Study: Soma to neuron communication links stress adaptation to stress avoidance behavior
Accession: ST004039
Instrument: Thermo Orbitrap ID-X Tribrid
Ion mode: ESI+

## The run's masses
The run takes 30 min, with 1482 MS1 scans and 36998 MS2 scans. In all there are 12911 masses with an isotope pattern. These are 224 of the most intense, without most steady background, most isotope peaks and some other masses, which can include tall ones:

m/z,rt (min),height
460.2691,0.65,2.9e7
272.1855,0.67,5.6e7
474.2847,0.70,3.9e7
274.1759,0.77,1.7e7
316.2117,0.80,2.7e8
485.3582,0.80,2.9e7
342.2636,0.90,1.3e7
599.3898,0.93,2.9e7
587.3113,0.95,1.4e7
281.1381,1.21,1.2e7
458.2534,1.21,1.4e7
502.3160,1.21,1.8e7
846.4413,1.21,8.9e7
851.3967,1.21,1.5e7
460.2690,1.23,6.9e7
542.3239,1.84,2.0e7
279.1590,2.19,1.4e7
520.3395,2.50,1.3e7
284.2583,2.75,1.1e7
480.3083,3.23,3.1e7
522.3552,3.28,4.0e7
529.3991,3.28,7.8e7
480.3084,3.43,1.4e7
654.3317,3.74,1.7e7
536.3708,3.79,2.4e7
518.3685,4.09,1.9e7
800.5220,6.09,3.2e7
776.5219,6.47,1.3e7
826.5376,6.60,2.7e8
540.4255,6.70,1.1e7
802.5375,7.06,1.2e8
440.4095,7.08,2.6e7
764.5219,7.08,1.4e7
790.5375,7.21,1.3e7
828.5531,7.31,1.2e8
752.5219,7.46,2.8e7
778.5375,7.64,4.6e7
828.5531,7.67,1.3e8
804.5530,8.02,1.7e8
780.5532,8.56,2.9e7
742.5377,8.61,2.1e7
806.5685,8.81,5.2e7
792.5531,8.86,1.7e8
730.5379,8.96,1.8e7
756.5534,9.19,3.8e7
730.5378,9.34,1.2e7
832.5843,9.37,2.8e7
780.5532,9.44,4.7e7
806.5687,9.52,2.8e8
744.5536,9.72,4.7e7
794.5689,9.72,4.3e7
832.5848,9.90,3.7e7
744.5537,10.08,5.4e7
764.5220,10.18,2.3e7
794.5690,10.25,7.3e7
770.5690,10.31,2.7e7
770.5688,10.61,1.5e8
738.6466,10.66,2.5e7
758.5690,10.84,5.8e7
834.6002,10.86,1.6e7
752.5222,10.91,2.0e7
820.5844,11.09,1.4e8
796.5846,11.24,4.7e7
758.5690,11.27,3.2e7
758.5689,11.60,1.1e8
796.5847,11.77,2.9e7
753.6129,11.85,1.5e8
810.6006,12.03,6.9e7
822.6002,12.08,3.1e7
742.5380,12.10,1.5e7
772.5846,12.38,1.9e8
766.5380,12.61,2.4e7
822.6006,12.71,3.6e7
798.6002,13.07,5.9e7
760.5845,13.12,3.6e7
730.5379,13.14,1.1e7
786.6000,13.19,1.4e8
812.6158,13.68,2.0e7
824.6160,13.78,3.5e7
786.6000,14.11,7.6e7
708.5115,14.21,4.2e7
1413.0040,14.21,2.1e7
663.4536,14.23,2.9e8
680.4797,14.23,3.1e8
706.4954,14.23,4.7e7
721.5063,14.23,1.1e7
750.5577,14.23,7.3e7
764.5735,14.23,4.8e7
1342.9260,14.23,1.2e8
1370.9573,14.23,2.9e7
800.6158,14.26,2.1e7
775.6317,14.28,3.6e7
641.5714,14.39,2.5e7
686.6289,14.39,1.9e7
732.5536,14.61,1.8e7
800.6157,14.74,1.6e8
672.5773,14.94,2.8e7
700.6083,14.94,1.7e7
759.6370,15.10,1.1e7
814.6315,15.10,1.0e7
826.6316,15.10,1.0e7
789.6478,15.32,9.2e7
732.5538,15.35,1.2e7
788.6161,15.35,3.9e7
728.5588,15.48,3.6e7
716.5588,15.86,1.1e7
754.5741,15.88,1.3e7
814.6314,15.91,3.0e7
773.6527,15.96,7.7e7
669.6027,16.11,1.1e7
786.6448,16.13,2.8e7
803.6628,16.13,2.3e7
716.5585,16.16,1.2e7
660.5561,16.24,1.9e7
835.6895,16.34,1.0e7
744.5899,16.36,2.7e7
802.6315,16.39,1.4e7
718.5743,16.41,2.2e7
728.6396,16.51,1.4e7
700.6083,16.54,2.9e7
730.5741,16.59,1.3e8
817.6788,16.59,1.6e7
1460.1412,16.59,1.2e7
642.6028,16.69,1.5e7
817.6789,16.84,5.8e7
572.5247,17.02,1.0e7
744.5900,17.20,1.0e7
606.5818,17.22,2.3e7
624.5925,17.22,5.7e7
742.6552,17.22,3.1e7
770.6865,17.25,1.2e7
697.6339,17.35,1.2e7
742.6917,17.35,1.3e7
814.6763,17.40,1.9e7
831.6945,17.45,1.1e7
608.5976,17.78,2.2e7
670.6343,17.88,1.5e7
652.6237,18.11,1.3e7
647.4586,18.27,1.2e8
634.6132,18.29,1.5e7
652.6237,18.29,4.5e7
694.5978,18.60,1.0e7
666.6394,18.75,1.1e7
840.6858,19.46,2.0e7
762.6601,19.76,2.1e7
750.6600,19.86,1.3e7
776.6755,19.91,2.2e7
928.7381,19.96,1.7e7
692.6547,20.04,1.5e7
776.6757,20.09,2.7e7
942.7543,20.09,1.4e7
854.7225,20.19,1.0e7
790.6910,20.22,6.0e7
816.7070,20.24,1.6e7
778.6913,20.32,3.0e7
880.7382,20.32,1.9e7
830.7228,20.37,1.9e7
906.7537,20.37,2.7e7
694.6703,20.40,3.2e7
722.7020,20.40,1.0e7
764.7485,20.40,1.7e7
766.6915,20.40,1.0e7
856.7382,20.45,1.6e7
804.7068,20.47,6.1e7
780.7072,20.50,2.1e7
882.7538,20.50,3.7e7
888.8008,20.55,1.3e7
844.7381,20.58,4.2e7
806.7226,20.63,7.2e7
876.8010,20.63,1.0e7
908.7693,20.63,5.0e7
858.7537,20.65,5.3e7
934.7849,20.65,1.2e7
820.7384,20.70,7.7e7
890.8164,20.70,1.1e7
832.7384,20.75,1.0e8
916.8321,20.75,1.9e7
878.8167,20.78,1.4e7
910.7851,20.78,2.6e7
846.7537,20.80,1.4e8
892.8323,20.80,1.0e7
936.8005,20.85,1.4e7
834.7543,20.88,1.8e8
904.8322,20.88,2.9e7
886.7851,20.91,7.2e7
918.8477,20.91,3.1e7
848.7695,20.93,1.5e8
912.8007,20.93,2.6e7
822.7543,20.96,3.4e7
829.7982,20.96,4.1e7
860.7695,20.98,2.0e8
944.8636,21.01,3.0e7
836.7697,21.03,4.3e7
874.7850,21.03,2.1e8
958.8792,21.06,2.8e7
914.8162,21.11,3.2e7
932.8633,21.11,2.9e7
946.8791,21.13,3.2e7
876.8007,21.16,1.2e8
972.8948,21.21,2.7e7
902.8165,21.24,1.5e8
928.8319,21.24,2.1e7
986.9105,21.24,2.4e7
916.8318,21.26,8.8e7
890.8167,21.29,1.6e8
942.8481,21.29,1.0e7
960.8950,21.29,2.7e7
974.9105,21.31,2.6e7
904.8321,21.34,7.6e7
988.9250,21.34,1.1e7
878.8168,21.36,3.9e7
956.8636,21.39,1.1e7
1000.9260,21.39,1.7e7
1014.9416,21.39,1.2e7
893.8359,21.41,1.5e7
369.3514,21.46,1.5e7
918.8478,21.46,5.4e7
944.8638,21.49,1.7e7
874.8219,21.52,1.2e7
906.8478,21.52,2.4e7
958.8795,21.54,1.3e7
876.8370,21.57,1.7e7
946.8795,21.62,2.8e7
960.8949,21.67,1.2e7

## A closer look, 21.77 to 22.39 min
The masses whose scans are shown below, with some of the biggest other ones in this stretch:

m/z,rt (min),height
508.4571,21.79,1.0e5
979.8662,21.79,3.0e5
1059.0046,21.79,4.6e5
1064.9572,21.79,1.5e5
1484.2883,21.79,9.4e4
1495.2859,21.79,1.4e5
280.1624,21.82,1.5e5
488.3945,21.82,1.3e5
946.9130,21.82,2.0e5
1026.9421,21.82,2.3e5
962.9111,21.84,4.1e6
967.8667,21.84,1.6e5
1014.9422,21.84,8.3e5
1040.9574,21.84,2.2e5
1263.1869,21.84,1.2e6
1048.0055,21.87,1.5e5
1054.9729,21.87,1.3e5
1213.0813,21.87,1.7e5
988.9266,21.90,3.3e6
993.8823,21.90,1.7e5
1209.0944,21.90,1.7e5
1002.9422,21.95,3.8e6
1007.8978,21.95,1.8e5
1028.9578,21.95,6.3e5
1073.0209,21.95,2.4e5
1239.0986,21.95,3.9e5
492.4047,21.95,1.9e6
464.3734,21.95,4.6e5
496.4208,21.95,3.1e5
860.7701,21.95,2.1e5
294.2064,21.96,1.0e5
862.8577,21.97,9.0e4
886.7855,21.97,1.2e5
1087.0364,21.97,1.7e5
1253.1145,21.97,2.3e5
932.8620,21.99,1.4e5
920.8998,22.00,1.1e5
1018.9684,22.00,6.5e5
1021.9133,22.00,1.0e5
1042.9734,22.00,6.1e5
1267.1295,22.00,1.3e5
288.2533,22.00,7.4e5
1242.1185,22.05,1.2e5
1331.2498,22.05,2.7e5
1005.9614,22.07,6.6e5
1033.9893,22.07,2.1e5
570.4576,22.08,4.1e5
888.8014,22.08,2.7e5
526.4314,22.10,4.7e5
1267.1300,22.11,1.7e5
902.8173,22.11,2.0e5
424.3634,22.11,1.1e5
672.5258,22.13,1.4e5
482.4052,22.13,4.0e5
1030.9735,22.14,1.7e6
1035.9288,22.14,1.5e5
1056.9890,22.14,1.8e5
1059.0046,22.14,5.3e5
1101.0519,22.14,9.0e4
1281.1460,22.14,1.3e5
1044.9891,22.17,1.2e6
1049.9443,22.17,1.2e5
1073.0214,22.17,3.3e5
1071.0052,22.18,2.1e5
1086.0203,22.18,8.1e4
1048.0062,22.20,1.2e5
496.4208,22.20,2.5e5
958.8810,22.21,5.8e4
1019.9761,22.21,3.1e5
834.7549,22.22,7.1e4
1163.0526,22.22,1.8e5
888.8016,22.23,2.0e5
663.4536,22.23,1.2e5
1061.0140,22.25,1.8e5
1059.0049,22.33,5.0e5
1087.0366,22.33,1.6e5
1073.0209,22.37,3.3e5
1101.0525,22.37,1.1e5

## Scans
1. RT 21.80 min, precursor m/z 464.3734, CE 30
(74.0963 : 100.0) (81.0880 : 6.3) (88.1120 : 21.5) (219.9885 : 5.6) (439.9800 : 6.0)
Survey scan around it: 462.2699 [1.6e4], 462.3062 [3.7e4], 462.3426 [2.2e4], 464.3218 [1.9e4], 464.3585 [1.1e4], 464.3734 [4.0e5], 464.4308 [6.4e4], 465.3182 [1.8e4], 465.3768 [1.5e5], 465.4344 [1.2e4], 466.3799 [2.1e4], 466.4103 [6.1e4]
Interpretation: Composition C28H50NO4+; not identified further.
Fragment ions:
  74.0963 C4H12N+
  88.1120 C5H14N+

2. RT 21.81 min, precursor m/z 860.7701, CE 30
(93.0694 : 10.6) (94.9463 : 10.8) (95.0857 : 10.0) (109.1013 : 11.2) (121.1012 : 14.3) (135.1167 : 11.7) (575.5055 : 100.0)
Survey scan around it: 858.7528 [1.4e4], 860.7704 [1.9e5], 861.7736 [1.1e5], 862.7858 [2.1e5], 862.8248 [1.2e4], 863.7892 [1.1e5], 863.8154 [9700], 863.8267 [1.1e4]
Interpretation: [M+NH4]+ of TG 51:3, C54H98O6 (rule-based lipid annotation).
Fragment ions:
  93.0694 C7H9+
  95.0857 C7H11+
  109.1013 C8H13+
  121.1012 C9H13+
  135.1167 C10H15+

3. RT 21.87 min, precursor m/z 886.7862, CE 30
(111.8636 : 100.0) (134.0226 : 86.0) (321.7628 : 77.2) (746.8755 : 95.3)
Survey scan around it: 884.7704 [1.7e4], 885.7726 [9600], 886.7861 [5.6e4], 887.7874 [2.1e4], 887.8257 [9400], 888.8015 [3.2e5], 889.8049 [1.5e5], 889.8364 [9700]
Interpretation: Ion formula probably C56H104NO6+. A better scan would help confirm this. Some main peaks are unassigned, so the spectrum may be mixed.

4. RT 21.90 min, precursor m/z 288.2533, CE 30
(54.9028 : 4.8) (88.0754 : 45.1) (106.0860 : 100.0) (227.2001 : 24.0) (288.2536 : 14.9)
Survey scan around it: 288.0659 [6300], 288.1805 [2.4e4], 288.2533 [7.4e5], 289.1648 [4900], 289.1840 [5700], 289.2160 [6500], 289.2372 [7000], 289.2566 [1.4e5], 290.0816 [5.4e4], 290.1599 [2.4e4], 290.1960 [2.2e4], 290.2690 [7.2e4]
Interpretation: Lauryl diethanolamide, CCCCCCCCCCCC(=O)N(CCO)CCO or a close isomer (C16H33NO3, [M+H]+). Class: Fatty Acyls.
Fragment ions:
  88.0754 C4H10NO+
  106.0860 C4H12NO2+
  227.2001 C14H27O2+
  288.2536 precursor
Ranked candidates for C16H33NO3 [M+H]+:
  16% Lauryl diethanolamide, CCCCCCCCCCCC(=O)N(CCO)CCO
  84% not listed

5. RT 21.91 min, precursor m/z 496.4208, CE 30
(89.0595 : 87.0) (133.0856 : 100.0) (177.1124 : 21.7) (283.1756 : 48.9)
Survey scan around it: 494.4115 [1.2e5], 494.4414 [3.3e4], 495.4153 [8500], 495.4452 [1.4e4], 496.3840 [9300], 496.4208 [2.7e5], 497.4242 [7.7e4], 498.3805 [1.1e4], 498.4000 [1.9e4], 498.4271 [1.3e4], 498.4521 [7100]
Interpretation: Ion C26H58NO7+, likely [M+NH4]+ of C26H54O7; structure open. Class: Organooxygen compounds.
Fragment ions:
  283.1756 C12H27O7+

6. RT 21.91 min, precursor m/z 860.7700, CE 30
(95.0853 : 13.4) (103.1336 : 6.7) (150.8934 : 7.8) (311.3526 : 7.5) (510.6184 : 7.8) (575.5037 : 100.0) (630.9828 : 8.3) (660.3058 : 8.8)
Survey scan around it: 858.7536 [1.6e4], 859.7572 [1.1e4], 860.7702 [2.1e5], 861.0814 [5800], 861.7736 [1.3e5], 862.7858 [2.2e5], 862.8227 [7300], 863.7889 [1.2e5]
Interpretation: Level 3: TG 51:3 | C54H98O6 | [M+NH4]+.
Fragment ions:
  95.0853 C7H11+
  575.5037 C37H67O4+

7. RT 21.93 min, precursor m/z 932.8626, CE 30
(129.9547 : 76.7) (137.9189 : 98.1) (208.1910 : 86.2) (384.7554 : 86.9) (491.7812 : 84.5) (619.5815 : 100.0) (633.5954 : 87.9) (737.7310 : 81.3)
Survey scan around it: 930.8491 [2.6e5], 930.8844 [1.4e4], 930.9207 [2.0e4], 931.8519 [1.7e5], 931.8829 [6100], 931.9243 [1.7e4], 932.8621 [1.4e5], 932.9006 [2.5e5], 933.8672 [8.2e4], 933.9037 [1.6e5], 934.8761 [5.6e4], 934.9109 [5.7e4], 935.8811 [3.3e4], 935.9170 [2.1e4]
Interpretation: Ion formula probably C59H114NO6+. A better scan would help confirm this. Some main peaks are unassigned, so the spectrum may be mixed. The spectrum may be mixed.

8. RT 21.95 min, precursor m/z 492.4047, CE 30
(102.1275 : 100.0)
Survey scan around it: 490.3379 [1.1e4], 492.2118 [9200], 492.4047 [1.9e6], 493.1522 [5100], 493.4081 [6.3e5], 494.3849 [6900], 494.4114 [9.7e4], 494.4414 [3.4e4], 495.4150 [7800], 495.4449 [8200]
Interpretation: Ion formula probably C30H54NO4+.
Fragment ions:
  102.1275 C6H16N+

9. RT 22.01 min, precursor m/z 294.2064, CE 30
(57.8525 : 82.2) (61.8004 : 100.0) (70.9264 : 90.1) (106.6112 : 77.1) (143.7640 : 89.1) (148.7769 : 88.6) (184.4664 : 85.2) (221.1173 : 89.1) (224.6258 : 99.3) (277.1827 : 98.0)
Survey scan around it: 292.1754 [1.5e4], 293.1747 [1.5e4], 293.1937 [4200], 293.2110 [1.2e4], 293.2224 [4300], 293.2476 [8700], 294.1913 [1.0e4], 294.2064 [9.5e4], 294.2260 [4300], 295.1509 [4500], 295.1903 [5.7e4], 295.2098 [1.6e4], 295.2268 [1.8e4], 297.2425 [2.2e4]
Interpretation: Composition C17H28NO3+; not identified further. Some main peaks are unassigned, so the spectrum may be mixed.

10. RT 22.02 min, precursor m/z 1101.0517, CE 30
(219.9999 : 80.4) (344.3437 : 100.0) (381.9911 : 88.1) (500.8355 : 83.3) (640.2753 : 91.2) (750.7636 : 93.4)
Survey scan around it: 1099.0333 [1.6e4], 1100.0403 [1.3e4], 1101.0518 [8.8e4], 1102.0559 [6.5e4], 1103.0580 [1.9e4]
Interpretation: Ion formula probably C71H138NO6+.

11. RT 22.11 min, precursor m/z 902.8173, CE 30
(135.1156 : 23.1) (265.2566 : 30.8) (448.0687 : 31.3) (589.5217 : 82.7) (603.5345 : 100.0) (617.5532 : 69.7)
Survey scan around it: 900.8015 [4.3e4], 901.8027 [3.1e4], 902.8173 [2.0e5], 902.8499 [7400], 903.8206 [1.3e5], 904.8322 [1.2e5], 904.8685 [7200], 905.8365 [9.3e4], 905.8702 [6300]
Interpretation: Lipid: TG 54:3 (C57H104O6, [M+NH4]+). Only the total of carbons and double bonds is known.
Fragment ions:
  135.1156 C10H15+
  603.5345 C39H71O4+

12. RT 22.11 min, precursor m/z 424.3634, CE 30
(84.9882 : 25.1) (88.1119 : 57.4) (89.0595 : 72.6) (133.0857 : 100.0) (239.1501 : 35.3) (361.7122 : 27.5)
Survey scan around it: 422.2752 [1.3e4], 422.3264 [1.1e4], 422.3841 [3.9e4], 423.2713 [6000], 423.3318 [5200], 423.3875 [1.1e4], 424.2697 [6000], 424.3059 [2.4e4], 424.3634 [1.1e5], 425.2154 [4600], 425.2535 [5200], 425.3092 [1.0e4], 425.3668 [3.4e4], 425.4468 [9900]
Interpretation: Composition C22H50NO6+; not identified further. Class: Organooxygen compounds.

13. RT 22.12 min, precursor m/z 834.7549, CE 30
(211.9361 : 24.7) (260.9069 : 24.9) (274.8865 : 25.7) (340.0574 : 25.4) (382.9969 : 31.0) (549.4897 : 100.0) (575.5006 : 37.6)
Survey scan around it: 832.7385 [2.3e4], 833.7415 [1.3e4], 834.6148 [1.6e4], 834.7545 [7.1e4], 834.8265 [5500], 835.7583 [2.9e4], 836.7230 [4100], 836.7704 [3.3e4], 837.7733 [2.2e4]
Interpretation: Lipid: TG 49:2 (C52H96O6, [M+NH4]+).
Fragment ions:
  575.5006 C37H67O4+

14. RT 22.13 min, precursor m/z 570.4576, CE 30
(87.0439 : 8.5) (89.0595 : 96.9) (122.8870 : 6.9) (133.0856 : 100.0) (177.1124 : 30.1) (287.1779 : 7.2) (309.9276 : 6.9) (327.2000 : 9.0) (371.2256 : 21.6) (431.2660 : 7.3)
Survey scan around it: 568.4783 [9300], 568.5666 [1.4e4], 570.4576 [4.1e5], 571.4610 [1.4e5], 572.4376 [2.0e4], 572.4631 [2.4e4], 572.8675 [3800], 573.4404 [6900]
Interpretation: Ion C29H64NO9+, likely [M+NH4]+ of C29H60O9; structure open. Class: Organooxygen compounds.
Fragment ions:
  87.0439 C4H7O2+
  89.0595 C4H9O2+
  133.0856 C6H13O3+
  177.1124 C8H17O4+
  327.2000 C14H31O8+
Ranked candidates for C29H60O9 [M+NH4]+:
  26% CCCCCCCCCCCC(C)OCCOCCOCCOCCOCCOCCOCCOCCO
  14% CCCCCCCCCCCCCOCCOCCOCCOCCOCCOCCOCCOCCO
  4% CCCCCCCCCCC(CC)OCCOCCOCCOCCOCCOCCOCCOCCO (in silico)
  3% CCCCCCC(CCCCCC)OCCOCCOCCOCCOCCOCCOCCOCCO (in silico)
  53% not listed

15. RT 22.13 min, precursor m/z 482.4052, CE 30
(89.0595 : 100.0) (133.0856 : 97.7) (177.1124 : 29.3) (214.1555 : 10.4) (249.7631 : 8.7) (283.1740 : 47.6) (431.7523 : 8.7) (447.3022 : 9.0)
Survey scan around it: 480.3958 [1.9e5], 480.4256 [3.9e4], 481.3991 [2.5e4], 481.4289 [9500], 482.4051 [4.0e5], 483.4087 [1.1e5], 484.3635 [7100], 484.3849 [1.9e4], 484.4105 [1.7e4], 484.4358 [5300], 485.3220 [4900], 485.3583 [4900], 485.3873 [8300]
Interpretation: Ion C25H56NO7+, likely [M+NH4]+ of C25H52O7; structure open. Class: Organooxygen compounds.
Fragment ions:
  283.1740 C12H27O7+
Ranked candidates for C25H52O7 [M+NH4]+:
  28% CCCCCCCCCCCCCOCCOCCOCCOCCOCCOCCO
  6% CCCCCCCCCCCC(C)OCCOCCOCCOCCOCCOCCO (in silico)
  66% not listed

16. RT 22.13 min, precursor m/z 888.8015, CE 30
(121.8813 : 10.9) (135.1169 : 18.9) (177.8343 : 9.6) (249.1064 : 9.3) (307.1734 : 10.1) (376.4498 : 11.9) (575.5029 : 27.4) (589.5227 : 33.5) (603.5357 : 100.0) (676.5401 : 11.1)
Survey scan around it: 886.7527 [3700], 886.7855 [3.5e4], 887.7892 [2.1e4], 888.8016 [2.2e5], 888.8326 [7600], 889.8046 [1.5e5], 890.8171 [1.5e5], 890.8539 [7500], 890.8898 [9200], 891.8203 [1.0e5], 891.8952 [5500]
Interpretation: Lipid: TG 53:3 (C56H102O6, [M+NH4]+).
Fragment ions:
  135.1169 C10H15+
  575.5029 C37H67O4+

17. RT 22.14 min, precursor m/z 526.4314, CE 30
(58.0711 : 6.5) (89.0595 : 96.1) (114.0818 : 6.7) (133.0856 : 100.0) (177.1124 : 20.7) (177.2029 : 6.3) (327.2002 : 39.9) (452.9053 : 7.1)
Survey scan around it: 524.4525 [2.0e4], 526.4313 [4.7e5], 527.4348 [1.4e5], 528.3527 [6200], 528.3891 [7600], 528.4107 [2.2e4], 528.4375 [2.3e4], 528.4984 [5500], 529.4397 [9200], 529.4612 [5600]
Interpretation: Ion C27H60NO8+, likely [M+NH4]+ of C27H56O8; structure open. Class: Organooxygen compounds.
Fragment ions:
  327.2002 C14H31O8+
Ranked candidates for C27H56O8 [M+NH4]+:
  19% CCCCCCCCCCCCCOCCOCCOCCOCCOCCOCCOCCO
  10% CCCCCCCCCCCC(C)OCCOCCOCCOCCOCCOCCOCCO (in silico)
  71% not listed

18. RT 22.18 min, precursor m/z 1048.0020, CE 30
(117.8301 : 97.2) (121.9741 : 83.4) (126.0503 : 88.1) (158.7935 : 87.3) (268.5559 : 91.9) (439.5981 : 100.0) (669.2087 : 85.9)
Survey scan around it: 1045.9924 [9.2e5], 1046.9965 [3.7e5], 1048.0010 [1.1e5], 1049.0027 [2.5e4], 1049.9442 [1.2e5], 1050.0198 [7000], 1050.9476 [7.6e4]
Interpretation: Ion formula probably C66H131N2O6+. Another ion of the same compound would help confirm this. Some main peaks are unassigned, so the spectrum may be mixed.

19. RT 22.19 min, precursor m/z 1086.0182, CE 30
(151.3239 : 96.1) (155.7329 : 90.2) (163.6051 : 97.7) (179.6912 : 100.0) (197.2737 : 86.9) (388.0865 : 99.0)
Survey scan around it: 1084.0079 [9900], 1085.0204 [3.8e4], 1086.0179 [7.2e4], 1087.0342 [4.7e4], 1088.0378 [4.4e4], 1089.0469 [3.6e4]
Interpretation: Ion formula probably C69H133N2O6+. Another ion of the same compound would help confirm this. Some main peaks are unassigned, so the spectrum may be mixed.

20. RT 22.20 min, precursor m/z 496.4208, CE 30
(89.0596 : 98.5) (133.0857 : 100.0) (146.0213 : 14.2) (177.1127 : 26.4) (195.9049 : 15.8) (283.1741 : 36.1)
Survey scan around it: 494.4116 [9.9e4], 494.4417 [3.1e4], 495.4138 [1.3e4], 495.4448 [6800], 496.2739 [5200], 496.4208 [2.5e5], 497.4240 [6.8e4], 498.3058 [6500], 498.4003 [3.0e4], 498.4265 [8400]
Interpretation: Ion C26H58NO7+, likely [M+NH4]+ of C26H54O7; structure open. Class: Organooxygen compounds.
Fragment ions:
  283.1741 C12H27O7+

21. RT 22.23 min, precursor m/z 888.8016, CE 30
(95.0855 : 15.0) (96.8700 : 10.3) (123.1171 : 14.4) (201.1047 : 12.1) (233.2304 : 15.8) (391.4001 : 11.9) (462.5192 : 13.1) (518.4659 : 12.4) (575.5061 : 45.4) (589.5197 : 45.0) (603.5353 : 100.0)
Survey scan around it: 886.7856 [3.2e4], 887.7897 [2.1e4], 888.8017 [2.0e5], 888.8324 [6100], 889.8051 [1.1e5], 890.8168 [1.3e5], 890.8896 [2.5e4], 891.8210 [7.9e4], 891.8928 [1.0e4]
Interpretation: Lipid: TG 53:3 (C56H102O6, [M+NH4]+).
Fragment ions:
  95.0855 C7H11+
  123.1171 C9H15+
  589.5197 C38H69O4+
  603.5353 C39H71O4+

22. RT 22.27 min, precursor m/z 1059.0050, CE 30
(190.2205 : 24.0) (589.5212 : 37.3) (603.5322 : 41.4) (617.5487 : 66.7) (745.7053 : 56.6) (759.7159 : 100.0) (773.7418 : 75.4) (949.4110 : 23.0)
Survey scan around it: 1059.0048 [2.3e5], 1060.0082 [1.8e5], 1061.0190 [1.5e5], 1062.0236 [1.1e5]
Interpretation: Composition C68H132NO6+; not identified further.

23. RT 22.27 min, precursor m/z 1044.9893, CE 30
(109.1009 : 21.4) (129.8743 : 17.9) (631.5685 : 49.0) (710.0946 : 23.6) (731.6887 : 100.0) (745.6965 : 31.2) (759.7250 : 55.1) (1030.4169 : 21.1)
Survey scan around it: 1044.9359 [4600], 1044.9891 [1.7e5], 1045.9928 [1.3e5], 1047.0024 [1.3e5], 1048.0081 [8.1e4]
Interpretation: Ion formula probably C67H130NO6+. A better scan would help confirm this.

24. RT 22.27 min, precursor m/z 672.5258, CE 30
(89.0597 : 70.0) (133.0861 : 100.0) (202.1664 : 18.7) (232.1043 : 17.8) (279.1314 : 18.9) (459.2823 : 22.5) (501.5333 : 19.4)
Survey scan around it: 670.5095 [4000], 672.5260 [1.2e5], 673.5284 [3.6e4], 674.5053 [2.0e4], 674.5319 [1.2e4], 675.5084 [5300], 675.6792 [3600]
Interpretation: Ion C34H74NO11+, likely [M+NH4]+ of C34H70O11; structure open. Class: Organooxygen compounds. A better scan would help confirm this.
Fragment ions:
  89.0597 C4H9O2+
  133.0861 C6H13O3+
Ranked candidates for C34H70O11 [M+NH4]+:
  32% CCCCCCCCCCCCCCOCCOCCOCCOCCOCCOCCOCCOCCOCCOCCO
  68% not listed

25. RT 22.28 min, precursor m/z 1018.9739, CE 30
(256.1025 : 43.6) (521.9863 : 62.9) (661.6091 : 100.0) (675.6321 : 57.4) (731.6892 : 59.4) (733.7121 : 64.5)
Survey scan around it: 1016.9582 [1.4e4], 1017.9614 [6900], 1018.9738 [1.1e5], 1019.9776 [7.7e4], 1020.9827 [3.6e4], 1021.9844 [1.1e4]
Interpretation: Ion formula probably C65H128NO6+.

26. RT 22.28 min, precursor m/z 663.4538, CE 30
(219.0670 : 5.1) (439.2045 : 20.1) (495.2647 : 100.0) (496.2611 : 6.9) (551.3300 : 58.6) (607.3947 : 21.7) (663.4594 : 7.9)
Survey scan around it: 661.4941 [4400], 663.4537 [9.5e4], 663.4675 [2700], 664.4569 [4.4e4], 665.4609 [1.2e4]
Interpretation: Likely Tris(2,4-di-tert-butylphenyl)phosphate, CC(C)(C)c1ccc(OP(=O)(Oc2ccc(C(C)(C)C)cc2C(C)(C)C)Oc2ccc(C(C)(C)C)cc2C(C)(C)C)c(C(C)(C)C)c1 (C42H63O4P, [M+H]+).

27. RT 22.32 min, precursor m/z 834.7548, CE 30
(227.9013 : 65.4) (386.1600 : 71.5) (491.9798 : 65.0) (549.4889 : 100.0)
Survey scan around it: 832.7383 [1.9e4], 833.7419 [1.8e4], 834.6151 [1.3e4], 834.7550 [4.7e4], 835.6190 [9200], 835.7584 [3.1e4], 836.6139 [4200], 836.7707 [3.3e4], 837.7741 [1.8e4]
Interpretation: Ion formula probably C52H100NO6+.

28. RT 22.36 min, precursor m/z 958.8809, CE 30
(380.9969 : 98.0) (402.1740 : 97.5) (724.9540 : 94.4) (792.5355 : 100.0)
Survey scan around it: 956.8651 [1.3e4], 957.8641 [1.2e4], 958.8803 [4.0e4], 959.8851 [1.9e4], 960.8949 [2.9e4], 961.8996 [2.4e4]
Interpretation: Ion formula probably C61H116NO6+. A better scan would help confirm this. Some main peaks are unassigned, so the spectrum may be mixed.

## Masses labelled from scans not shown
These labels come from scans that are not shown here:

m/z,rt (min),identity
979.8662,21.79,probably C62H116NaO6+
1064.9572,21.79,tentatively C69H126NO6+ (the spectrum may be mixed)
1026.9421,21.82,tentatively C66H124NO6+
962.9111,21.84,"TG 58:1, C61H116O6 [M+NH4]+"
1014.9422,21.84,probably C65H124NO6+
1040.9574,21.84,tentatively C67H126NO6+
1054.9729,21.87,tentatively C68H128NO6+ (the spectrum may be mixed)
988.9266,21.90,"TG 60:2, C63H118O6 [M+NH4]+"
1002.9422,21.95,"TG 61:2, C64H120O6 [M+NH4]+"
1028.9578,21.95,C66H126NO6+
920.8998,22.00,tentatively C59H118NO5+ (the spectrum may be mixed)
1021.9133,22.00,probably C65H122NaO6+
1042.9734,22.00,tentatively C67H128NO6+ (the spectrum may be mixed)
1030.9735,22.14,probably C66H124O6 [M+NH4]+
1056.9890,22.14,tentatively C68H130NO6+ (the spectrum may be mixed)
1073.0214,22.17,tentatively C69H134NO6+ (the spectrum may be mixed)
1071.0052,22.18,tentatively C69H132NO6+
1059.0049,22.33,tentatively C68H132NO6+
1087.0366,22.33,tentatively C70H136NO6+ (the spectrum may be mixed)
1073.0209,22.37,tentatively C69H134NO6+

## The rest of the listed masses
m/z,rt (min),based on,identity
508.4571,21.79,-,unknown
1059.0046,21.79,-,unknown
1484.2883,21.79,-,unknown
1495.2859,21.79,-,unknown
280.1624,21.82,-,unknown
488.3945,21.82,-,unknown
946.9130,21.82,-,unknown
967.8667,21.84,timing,probably [M+Na]+ of the molecule that gives 962.9111 (TG 58:1)
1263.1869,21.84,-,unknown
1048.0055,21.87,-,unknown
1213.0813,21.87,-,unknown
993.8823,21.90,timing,probably [M+Na]+ of the molecule that gives 988.9266 (TG 60:2)
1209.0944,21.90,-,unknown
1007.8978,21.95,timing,probably [M+Na]+ of the molecule that gives 1002.9422 (TG 61:2)
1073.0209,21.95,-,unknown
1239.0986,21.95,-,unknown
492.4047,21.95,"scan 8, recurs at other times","tentatively C30H54NO4+ (perhaps background, or a peak's tail)"
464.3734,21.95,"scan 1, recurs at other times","C28H50NO4+ (perhaps background, or a peak's tail)"
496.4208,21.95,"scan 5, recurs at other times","probably C26H54O7 [M+NH4]+ (perhaps background, or a peak's tail)"
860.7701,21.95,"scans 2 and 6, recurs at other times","TG 51:3, C54H98O6 [M+NH4]+ (perhaps background, or a peak's tail)"
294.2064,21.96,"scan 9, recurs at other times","probably C17H28NO3+ (the spectrum may be mixed) (perhaps background, or a peak's tail)"
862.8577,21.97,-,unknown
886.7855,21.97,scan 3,tentatively C56H104NO6+ (the spectrum may be mixed)
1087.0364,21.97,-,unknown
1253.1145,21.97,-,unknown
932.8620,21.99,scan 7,tentatively C59H114NO6+ (the spectrum may be mixed)
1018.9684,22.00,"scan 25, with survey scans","probably an isotope peak of 1016.9578, and not the ion that its scan alone suggests"
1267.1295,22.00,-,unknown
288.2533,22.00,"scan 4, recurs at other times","Lauryl diethanolamide or an isomer, C16H33NO3 [M+H]+, usually a lab contaminant (perhaps background, or a peak's tail)"
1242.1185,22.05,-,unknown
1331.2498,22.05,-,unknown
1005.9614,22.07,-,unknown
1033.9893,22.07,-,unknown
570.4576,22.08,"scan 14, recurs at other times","probably C29H60O9 [M+NH4]+ (perhaps background, or a peak's tail)"
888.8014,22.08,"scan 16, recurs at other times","TG 53:3, C56H102O6 [M+NH4]+ (perhaps background, or a peak's tail)"
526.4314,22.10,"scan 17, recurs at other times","probably C27H56O8 [M+NH4]+ (perhaps background, or a peak's tail)"
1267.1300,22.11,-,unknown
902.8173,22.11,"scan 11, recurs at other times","TG 54:3, C57H104O6 [M+NH4]+ (perhaps background, or a peak's tail)"
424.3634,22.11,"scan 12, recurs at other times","C22H50NO6+ (perhaps background, or a peak's tail)"
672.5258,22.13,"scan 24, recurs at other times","probably C34H70O11 [M+NH4]+ (perhaps background, or a peak's tail)"
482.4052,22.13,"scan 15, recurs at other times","probably C25H52O7 [M+NH4]+ (perhaps background, or a peak's tail)"
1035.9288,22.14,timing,probably [M+Na]+ of the molecule that gives 1030.9735 (C66H124O6)
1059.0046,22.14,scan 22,probably C68H132NO6+
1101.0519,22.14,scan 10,tentatively C71H138NO6+
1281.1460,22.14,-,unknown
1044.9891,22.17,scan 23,tentatively C67H130NO6+
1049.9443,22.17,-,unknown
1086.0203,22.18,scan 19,tentatively C69H133N2O6+ (the spectrum may be mixed)
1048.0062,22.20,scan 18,tentatively C66H131N2O6+ (the spectrum may be mixed)
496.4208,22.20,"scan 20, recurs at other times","probably C26H54O7 [M+NH4]+ (perhaps background, or a peak's tail)"
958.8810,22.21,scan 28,tentatively C61H116NO6+ (the spectrum may be mixed)
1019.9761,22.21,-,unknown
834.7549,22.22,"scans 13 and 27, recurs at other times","TG 49:2, C52H96O6 [M+NH4]+ (perhaps background, or a peak's tail)"
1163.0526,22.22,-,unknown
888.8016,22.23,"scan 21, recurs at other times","TG 53:3, C56H102O6 [M+NH4]+ (perhaps background, or a peak's tail)"
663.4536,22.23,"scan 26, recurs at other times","likely Tris(2,4-di-tert-butylphenyl)phosphate, C42H63O4P [M+H]+, usually a lab contaminant (perhaps background, or a peak's tail)"
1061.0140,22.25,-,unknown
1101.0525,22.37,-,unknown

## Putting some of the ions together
- At 21.84 min, 2 masses probably come from one molecule, TG 58:1 (C61H116O6): 962.9111 [M+NH4]+ and 967.8667 [M+Na]+.
- At 21.90 min, 2 masses probably come from one molecule, TG 60:2 (C63H118O6): 988.9266 [M+NH4]+ and 993.8823 [M+Na]+.
- At 21.95 min, 2 masses probably come from one molecule, TG 61:2 (C64H120O6): 1002.9422 [M+NH4]+ and 1007.8978 [M+Na]+.
- At 22.14 min, 2 masses probably come from one molecule, C66H124O6: 1030.9735 [M+NH4]+ and 1035.9288 [M+Na]+.